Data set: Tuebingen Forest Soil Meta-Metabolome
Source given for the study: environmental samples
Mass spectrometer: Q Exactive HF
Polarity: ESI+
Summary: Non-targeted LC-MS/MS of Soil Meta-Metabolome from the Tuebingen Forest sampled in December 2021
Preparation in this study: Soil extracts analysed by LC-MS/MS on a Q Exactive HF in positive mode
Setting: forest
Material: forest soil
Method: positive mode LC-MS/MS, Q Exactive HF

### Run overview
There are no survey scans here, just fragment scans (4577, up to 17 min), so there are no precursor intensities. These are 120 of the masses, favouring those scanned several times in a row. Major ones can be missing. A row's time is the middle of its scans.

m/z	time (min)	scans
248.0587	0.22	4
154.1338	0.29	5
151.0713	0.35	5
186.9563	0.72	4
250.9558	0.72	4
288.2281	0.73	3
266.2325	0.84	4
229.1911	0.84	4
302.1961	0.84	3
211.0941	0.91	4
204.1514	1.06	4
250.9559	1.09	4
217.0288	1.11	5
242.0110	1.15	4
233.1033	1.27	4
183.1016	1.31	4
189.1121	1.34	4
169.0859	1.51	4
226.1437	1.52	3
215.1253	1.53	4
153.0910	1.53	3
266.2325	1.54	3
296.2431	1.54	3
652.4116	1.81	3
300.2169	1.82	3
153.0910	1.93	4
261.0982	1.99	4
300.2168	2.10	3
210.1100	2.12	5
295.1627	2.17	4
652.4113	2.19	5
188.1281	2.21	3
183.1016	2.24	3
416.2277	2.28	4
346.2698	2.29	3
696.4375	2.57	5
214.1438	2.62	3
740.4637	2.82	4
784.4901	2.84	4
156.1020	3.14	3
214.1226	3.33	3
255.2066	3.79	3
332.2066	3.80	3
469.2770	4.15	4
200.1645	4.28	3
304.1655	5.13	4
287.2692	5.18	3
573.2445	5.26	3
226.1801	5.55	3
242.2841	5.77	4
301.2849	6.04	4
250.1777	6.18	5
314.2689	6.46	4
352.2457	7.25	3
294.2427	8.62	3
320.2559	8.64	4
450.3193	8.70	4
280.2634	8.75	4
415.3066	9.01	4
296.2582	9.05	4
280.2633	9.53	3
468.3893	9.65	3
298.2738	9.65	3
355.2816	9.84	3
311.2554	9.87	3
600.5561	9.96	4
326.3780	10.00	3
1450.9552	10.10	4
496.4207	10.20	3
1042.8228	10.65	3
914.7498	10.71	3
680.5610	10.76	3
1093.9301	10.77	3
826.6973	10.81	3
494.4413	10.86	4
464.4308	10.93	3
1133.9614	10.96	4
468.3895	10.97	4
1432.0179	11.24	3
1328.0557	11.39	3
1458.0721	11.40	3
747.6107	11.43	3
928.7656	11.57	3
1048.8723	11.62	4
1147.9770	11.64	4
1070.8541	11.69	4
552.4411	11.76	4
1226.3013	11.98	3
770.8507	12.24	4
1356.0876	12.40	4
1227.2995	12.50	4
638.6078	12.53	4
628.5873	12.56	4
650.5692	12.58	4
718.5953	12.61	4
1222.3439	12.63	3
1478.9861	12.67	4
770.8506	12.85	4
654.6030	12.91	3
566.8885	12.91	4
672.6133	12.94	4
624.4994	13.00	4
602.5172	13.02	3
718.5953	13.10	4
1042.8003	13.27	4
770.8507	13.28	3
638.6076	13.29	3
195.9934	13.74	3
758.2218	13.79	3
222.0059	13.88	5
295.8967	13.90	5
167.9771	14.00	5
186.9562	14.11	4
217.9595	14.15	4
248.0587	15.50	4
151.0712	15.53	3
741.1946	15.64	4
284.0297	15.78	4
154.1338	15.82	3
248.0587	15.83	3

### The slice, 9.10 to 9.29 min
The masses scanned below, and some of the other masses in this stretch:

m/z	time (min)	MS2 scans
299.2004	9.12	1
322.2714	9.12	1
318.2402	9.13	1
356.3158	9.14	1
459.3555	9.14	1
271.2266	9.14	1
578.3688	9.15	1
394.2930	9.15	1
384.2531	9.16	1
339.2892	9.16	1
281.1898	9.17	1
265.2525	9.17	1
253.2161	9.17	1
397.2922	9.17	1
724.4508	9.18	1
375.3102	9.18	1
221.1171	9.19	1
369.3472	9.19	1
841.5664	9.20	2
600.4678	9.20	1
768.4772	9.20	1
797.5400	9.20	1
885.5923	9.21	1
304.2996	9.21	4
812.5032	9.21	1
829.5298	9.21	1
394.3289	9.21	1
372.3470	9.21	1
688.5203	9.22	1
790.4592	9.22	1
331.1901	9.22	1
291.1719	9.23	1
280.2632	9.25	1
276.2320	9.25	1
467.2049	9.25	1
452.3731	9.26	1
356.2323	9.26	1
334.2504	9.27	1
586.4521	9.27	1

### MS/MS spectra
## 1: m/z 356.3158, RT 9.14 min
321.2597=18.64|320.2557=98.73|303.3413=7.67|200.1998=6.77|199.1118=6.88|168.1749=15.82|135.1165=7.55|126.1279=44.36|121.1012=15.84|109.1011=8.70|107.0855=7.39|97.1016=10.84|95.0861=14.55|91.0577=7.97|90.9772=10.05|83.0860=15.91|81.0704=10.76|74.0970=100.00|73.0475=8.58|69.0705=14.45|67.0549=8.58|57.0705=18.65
The ion is C21H42NO3+.
Assigned peaks: 168.1749 C11H22N+; 135.1165 C10H15+; 126.1279 C8H16N+; 121.1012 C9H13+; 109.1011 C8H13+; 107.0855 C8H11+; 97.1016 C7H13+; 95.0861 C7H11+; 83.0860 C6H11+; 81.0704 C6H9+; 74.0970 C4H12N+; 69.0705 C5H9+; 67.0549 C5H7+; 57.0705 C4H9+

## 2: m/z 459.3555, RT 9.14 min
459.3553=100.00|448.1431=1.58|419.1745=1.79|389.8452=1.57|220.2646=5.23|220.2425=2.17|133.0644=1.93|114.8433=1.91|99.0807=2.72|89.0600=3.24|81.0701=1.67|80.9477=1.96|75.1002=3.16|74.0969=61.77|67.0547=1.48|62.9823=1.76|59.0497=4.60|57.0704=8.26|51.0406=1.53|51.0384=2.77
Small ions: 89.0600 C4H9O2+, 74.0969 C4H12N+, 59.0497 C3H7O+, 57.0704 C4H9+.

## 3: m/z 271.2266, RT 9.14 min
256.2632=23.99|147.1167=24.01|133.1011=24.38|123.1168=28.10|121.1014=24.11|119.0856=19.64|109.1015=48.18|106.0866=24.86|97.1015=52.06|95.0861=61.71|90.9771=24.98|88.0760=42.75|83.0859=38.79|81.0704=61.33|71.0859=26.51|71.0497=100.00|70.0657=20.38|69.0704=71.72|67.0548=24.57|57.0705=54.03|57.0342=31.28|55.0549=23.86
Small ions: 123.1168 C9H15+, 109.1015 C8H13+, 97.1015 C7H13+, 95.0861 C7H11+, 83.0859 C6H11+, 81.0704 C6H9+, 71.0859 C5H11+, 71.0497 C4H7O+, 70.0657 C4H8N+, 69.0704 C5H9+, 67.0548 C5H7+, 57.0705 C4H9+.

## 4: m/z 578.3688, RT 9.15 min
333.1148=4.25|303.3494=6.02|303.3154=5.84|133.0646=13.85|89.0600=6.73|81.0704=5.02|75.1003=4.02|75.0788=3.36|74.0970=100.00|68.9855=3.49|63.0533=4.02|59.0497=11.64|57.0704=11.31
Ranked ion formulas (unconfirmed): C32H52NO8+ 0.59. Under C32H52NO8+: peaks explained: 133.0646 C9H9O+, 81.0704 C6H9+, 59.0497 C3H7O+, 57.0704 C4H9+.

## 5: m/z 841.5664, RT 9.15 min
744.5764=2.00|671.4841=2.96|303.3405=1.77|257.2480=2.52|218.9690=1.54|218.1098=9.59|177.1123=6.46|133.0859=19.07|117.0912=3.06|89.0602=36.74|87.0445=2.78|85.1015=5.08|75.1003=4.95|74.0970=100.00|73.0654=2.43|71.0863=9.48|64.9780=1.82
Small ions: 133.0859 C6H13O3+, 89.0602 C4H9O2+, 85.1015 C6H13+, 74.0970 C4H12N+.

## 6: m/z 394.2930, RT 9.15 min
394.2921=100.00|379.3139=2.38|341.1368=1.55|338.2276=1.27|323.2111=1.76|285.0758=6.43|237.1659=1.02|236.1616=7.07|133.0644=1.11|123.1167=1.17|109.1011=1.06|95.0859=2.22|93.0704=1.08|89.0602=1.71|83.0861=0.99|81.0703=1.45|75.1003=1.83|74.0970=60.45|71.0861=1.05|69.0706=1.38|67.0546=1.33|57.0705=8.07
C21H41NNaO4+; most likely C21H41NO4 as [M+Na]+. No structure assigned. This ion alone may not settle the call.
Assigned peaks: 394.2921 C21H41NNaO4+ precursor; 74.0970 C4H12N+; 57.0705 C4H9+

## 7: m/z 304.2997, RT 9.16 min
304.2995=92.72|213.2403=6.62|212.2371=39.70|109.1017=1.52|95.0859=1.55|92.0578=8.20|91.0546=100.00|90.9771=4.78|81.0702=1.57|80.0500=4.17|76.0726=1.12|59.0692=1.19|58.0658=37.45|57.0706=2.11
[M]+ of C21H38N: Benzododecinium, CCCCCCCCCCCC[N+](C)(C)Cc1ccccc1, or an isomer much like it. Class: Benzene and substituted derivatives.
Assigned peaks: 304.2995 C21H38N+ precursor; 212.2371 C14H30N+ (loss of C7H8); 91.0546 C7H7+; 80.0500 C5H6N+; 58.0658 C3H8N+

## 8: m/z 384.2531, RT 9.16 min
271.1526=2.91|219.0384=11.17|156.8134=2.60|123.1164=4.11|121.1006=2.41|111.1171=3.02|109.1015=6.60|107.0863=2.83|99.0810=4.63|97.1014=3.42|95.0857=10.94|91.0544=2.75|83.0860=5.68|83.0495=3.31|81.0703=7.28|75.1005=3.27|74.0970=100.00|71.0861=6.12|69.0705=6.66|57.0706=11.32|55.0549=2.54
Ion formula probably C24H34NO3+.
Assigned peaks: 123.1164 C9H15+; 109.1015 C8H13+; 99.0810 C6H11O+; 95.0857 C7H11+; 83.0860 C6H11+; 81.0703 C6H9+; 74.0970 C4H12N+; 71.0861 C5H11+; 69.0705 C5H9+; 57.0706 C4H9+

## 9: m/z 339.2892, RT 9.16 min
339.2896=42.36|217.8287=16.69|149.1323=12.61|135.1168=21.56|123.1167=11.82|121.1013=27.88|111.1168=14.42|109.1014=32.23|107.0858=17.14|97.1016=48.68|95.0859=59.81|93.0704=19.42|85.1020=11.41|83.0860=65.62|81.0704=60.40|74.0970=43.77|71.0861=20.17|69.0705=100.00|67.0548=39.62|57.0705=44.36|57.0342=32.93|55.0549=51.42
C21H39O3+; most likely C21H40O4 as [M+H-H2O]+. No structure assigned. Class: Glycerolipids.
Assigned peaks: 339.2896 C21H39O3+ precursor; 149.1323 C11H17+; 135.1168 C10H15+; 123.1167 C9H15+; 121.1013 C9H13+; 111.1168 C8H15+; 109.1014 C8H13+; 107.0858 C8H11+; 97.1016 C7H13+; 95.0859 C7H11+; 93.0704 C7H9+; 85.1020 C6H13+; 83.0860 C6H11+; 81.0704 C6H9+; 71.0861 C5H11+; 69.0705 C5H9+; 67.0548 C5H7+; 57.0705 C4H9+; 57.0342 C3H5O+; 55.0549 C4H7+

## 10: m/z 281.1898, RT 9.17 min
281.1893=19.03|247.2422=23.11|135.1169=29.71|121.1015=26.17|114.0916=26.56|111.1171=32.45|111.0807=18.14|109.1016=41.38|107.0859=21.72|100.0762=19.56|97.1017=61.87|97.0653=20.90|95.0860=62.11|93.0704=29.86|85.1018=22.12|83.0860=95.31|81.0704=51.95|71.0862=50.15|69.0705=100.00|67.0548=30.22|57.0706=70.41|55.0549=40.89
The ion is C20H25O+. This ion alone may not settle the call.
Assigned peaks: 281.1893 C20H25O+ precursor; 135.1169 C10H15+; 121.1015 C9H13+; 111.1171 C8H15+; 111.0807 C7H11O+; 109.1016 C8H13+; 107.0859 C8H11+; 97.1017 C7H13+; 97.0653 C6H9O+; 95.0860 C7H11+; 93.0704 C7H9+; 85.1018 C6H13+; 83.0860 C6H11+; 81.0704 C6H9+; 71.0862 C5H11+; 69.0705 C5H9+; 67.0548 C5H7+; 57.0706 C4H9+; 55.0549 C4H7+

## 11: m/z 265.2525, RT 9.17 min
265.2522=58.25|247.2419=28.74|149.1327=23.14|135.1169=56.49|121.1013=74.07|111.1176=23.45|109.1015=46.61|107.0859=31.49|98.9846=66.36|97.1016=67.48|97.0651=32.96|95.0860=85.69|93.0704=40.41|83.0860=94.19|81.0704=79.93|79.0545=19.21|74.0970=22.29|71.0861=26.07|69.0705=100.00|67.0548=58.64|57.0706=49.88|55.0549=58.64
C18H33O+; most likely C18H34O2 as [M+H-H2O]+. No structure assigned. Class: Fatty Acyls.
Assigned peaks: 265.2522 C18H33O+ precursor; 247.2419 C18H31+ (loss of H2O); 149.1327 C11H17+; 135.1169 C10H15+; 121.1013 C9H13+; 111.1176 C8H15+; 109.1015 C8H13+; 107.0859 C8H11+; 97.1016 C7H13+; 97.0651 C6H9O+; 95.0860 C7H11+; 93.0704 C7H9+; 83.0860 C6H11+; 81.0704 C6H9+; 79.0545 C6H7+; 71.0861 C5H11+; 69.0705 C5H9+; 67.0548 C5H7+; 57.0706 C4H9+; 55.0549 C4H7+

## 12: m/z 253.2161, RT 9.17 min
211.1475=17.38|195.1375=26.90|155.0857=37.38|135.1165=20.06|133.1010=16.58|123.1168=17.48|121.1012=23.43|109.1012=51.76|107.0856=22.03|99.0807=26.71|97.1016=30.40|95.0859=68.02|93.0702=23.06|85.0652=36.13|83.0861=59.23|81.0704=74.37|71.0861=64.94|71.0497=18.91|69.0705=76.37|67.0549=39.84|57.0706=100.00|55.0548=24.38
The ion is C16H29O2+. Class: Fatty Acyls.
Assigned peaks: 135.1165 C10H15+; 133.1010 C10H13+; 123.1168 C9H15+; 121.1012 C9H13+; 109.1012 C8H13+; 107.0856 C8H11+; 99.0807 C6H11O+; 97.1016 C7H13+; 95.0859 C7H11+; 93.0702 C7H9+; 85.0652 C5H9O+; 83.0861 C6H11+; 81.0704 C6H9+; 71.0861 C5H11+; 71.0497 C4H7O+; 69.0705 C5H9+; 67.0549 C5H7+; 57.0706 C4H9+; 55.0548 C4H7+

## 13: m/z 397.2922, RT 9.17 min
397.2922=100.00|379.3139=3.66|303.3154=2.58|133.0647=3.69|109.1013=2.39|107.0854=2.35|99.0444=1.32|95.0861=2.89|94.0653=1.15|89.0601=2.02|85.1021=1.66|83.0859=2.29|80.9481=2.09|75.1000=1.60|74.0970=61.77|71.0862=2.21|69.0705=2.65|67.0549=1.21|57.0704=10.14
Small ions: 74.0970 C4H12N+, 57.0704 C4H9+.

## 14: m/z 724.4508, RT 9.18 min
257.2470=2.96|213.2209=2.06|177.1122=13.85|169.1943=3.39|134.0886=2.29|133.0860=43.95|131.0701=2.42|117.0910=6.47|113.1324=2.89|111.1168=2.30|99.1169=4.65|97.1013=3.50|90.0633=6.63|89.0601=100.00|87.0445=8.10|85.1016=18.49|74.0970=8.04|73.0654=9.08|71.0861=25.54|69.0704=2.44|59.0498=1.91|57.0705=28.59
Tentatively CCCCCCCCCCCCOCCOCCOCCOCCOCCOCCOCCOCCOCCOCCOS(=O)(=O)O or a related isomer (C32H66O14S, [M+NH4]+). Class: Organic sulfuric acids and derivatives.
Assigned peaks: 177.1122 C8H17O4+; 133.0860 C6H13O3+; 117.0910 C6H13O2+; 99.1169 C7H15+; 89.0601 C4H9O2+; 87.0445 C4H7O2+; 85.1016 C6H13+; 73.0654 C4H9O+; 71.0861 C5H11+; 57.0705 C4H9+

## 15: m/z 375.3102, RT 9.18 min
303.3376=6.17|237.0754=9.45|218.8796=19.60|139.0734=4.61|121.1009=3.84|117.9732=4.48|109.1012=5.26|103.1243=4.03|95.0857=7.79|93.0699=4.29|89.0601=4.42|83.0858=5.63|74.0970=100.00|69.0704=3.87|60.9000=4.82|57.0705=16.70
Ion formula probably C21H43O5+. This ion alone may not settle the call. Some main peaks are unassigned, so the spectrum may be mixed.

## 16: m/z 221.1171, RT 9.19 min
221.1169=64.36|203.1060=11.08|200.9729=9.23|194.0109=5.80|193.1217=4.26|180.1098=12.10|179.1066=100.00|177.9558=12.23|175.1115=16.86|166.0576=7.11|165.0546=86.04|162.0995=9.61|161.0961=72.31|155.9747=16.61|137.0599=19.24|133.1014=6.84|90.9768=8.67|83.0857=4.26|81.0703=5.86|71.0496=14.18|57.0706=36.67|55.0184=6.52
C13H17O3+; most likely C13H16O3 as [M+H]+. No structure assigned.
Possible structures for C13H16O3 [M+H]+ (probability): 0.10 1-(5-Acetyl-2-hydroxyphenyl)-3-methylbutan-1-one, CC(=O)c1ccc(O)c(C(=O)CC(C)C)c1; 0.03 7-tert-butyl-1-oxaspiro[4.5]deca-6,9-diene-2,8-dione, CC(C)(C)C1=CC2(C=CC1=O)CCC(=O)O2; 0.87 none of these
Assigned peaks: 221.1169 C13H17O3+ precursor; 179.1066 C11H15O2+ (loss of C2H2O); 175.1115 C12H15O+ (loss of CH2O2); 165.0546 C9H9O3+ (loss of C4H8); 161.0961 C11H13O+ (loss of C2H4O2); 137.0599 C8H9O2+ (loss of C5H8O); 133.1014 C10H13+ (loss of C3H4O3); 83.0857 C6H11+; 81.0703 C6H9+; 71.0496 C4H7O+; 57.0706 C4H9+; 55.0184 C3H3O+

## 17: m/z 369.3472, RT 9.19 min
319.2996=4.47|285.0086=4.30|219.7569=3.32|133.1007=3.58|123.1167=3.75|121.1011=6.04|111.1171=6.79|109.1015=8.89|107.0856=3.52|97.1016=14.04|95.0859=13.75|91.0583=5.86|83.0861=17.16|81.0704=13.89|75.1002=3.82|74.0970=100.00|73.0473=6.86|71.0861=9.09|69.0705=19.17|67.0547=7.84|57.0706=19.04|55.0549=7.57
Ion formula probably C22H45N2O2+. This ion alone may not settle the call.
Assigned peaks: 121.1011 C9H13+; 111.1171 C8H15+; 109.1015 C8H13+; 97.1016 C7H13+; 95.0859 C7H11+; 83.0861 C6H11+; 81.0704 C6H9+; 74.0970 C4H12N+; 71.0861 C5H11+; 69.0705 C5H9+; 67.0547 C5H7+; 57.0706 C4H9+; 55.0549 C4H7+

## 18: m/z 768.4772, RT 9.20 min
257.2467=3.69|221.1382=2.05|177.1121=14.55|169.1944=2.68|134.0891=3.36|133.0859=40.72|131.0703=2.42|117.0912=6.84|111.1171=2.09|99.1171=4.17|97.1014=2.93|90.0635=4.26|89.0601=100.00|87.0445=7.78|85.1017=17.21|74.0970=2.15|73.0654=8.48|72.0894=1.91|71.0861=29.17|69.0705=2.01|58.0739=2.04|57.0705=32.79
Ion formula probably C34H74NO15S+.
Possible structures for C34H70O15S [M+NH4]+ (probability): 0.49 CCCCCCCCCCCCOCCOCCOCCOCCOCCOCCOCCOCCOCCOCCOCCOS(=O)(=O)O; 0.51 none of these
Assigned peaks: 177.1121 C8H17O4+; 133.0859 C6H13O3+; 117.0912 C6H13O2+; 99.1171 C7H15+; 89.0601 C4H9O2+; 87.0445 C4H7O2+; 85.1017 C6H13+; 73.0654 C4H9O+; 71.0861 C5H11+; 57.0705 C4H9+

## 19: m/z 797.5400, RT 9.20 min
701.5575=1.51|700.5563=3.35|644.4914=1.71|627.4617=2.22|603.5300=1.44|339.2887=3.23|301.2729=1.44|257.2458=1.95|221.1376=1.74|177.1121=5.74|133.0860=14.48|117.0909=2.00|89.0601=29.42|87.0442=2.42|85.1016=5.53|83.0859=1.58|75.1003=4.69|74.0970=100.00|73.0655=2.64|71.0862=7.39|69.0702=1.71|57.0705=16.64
Small ions: 133.0860 C6H13O3+, 89.0601 C4H9O2+, 85.1016 C6H13+, 74.0970 C4H12N+, 71.0862 C5H11+, 57.0705 C4H9+.

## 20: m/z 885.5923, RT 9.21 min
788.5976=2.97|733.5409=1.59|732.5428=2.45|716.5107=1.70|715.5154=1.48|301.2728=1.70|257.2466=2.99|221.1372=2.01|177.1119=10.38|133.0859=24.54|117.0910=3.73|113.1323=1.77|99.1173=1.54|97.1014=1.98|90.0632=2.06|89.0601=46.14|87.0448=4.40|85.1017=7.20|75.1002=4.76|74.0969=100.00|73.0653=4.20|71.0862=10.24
Small ions: 133.0859 C6H13O3+, 89.0601 C4H9O2+, 85.1017 C6H13+, 74.0969 C4H12N+, 71.0862 C5H11+.

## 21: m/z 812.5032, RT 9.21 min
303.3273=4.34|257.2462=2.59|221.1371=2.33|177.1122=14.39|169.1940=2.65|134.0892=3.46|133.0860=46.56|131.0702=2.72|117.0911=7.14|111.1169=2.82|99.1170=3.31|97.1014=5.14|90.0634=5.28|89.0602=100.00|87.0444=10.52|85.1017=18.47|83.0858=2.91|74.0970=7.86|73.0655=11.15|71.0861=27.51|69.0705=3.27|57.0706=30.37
Tentatively CCCCCCCCCCCCOCCOCCOCCOCCOCCOCCOCCOCCOCCOCCOCCOCCOS(=O)(=O)O or a related isomer (C36H74O16S, [M+NH4]+).
Assigned peaks: 177.1122 C8H17O4+; 133.0860 C6H13O3+; 117.0911 C6H13O2+; 97.1014 C7H13+; 89.0602 C4H9O2+; 87.0444 C4H7O2+; 85.1017 C6H13+; 73.0655 C4H9O+; 71.0861 C5H11+; 57.0706 C4H9+

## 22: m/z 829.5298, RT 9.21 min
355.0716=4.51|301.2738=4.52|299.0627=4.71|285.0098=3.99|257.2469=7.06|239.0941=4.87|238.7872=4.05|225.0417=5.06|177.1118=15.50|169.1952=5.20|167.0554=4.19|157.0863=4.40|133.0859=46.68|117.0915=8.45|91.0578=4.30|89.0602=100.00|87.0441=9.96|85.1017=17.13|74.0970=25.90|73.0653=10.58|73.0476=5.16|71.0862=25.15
Small ions: 169.1952 C12H25+, 133.0859 C6H13O3+, 117.0915 C6H13O2+, 89.0602 C4H9O2+, 87.0441 C4H7O2+, 85.1017 C6H13+, 74.0970 C4H12N+, 73.0653 C4H9O+, 71.0862 C5H11+.

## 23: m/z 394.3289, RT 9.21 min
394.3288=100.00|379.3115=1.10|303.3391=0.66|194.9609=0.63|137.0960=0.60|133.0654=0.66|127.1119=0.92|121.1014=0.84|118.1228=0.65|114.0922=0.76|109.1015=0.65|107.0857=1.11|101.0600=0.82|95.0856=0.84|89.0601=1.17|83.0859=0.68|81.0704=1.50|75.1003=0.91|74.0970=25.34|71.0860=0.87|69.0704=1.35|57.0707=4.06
The ion is C22H45NNaO3+. This ion alone may not settle the call.
Assigned peaks: 394.3288 C22H45NNaO3+ precursor; 107.0857 C8H11+; 81.0704 C6H9+; 74.0970 C4H12N+; 69.0704 C5H9+; 57.0707 C4H9+

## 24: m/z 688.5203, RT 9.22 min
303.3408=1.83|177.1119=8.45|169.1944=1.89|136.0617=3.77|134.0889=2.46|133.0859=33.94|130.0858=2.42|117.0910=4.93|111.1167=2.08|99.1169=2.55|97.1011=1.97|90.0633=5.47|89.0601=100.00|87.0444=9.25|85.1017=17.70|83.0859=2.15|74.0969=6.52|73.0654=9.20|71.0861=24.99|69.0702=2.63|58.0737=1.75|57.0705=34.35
Tentatively CCCCCCCCCCCCOCCOCCOCCOCCOCCOCCOCCOCCOCCOCCOCCO or a related isomer (C34H70O12, [M+NH4]+). Class: Organooxygen compounds.
Assigned peaks: 177.1119 C8H17O4+; 133.0859 C6H13O3+; 117.0910 C6H13O2+; 89.0601 C4H9O2+; 87.0444 C4H7O2+; 85.1017 C6H13+; 73.0654 C4H9O+; 71.0861 C5H11+; 57.0705 C4H9+

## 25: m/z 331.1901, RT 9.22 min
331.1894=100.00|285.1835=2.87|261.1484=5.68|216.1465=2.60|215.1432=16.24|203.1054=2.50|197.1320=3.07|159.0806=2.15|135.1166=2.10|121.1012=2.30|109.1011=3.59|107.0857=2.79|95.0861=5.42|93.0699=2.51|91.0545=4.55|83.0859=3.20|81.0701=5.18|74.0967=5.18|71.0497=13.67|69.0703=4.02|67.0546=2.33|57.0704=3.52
Small ions: 159.0806 C11H11O+, 121.1012 C9H13+, 109.1011 C8H13+, 107.0857 C8H11+, 95.0861 C7H11+, 93.0699 C7H9+, 91.0545 C7H7+, 83.0859 C6H11+, 81.0701 C6H9+, 74.0967 C4H12N+, 71.0497 C4H7O+, 69.0703 C5H9+, 67.0546 C5H7+, 57.0704 C4H9+.

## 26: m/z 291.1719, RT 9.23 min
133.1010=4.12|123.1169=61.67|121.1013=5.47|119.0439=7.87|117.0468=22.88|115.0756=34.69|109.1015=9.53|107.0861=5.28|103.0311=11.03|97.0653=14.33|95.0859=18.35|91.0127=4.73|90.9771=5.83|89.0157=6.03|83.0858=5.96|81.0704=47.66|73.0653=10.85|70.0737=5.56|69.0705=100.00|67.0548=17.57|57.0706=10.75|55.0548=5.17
Ion formula probably C16H28KO2+. This ion alone may not settle the call.
Assigned peaks: 133.1010 C10H13+; 123.1169 C9H15+; 121.1013 C9H13+; 115.0756 C6H11O2+; 109.1015 C8H13+; 107.0861 C8H11+; 97.0653 C6H9O+; 95.0859 C7H11+; 83.0858 C6H11+; 81.0704 C6H9+; 73.0653 C4H9O+; 69.0705 C5H9+; 67.0548 C5H7+; 57.0706 C4H9+; 55.0548 C4H7+

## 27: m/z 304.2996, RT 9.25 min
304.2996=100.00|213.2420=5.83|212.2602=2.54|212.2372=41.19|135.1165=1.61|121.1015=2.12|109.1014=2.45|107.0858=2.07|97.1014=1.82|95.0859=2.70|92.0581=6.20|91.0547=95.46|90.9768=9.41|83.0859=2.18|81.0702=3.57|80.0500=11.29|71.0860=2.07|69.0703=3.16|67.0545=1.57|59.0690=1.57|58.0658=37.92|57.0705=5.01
[M]+ of C21H38N: Benzododecinium, CCCCCCCCCCCC[N+](C)(C)Cc1ccccc1, or an isomer much like it. Class: Benzene and substituted derivatives.
Assigned peaks: 304.2996 C21H38N+ precursor; 212.2372 C14H30N+ (loss of C7H8); 91.0547 C7H7+; 80.0500 C5H6N+; 58.0658 C3H8N+; 57.0705 C4H9+

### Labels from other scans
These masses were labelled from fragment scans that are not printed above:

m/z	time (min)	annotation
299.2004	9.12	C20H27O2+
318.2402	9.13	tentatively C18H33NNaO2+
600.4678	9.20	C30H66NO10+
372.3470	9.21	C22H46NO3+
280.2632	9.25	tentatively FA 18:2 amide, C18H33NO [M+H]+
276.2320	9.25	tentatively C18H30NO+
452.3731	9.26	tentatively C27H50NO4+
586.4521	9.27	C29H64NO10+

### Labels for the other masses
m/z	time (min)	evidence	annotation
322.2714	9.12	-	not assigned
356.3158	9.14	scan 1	C21H42NO3+
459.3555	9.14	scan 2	not assigned
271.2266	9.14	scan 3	not assigned
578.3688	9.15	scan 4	not assigned
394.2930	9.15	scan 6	probably C21H41NO4 [M+Na]+
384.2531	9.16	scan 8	tentatively C24H34NO3+
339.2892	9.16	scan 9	probably C21H40O4 [M+H-H2O]+
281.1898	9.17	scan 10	probably C20H25O+
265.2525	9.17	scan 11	probably C18H34O2 [M+H-H2O]+
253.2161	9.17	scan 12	C16H29O2+
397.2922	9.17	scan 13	not assigned
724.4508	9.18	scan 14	tentatively CCCCCCCCCCCCOCCOCCOCCOCCOCCOCCOCCOCCOCCOCCOS(=O)(=O)O or an isomer, C32H66O14S [M+NH4]+, usually a lab contaminant
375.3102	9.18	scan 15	tentatively C21H43O5+ (the spectrum may be mixed)
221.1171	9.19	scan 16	probably C13H16O3 [M+H]+
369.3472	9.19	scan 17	tentatively C22H45N2O2+
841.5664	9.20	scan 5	not assigned
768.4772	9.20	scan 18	tentatively C34H74NO15S+
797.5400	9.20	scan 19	not assigned
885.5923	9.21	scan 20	not assigned
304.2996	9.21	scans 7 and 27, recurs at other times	Benzododecinium or an isomer, C21H38N [M]+, usually a lab contaminant (perhaps background, or a peak's tail)
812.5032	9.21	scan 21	tentatively CCCCCCCCCCCCOCCOCCOCCOCCOCCOCCOCCOCCOCCOCCOCCOCCOS(=O)(=O)O or an isomer, C36H74O16S [M+NH4]+, usually a lab contaminant
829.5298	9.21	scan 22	not assigned
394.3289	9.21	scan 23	probably C22H45NNaO3+
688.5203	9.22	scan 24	tentatively CCCCCCCCCCCCOCCOCCOCCOCCOCCOCCOCCOCCOCCOCCOCCO or an isomer, C34H70O12 [M+NH4]+, usually a lab contaminant
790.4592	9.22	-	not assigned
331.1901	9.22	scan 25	not assigned
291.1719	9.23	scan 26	tentatively C16H28KO2+
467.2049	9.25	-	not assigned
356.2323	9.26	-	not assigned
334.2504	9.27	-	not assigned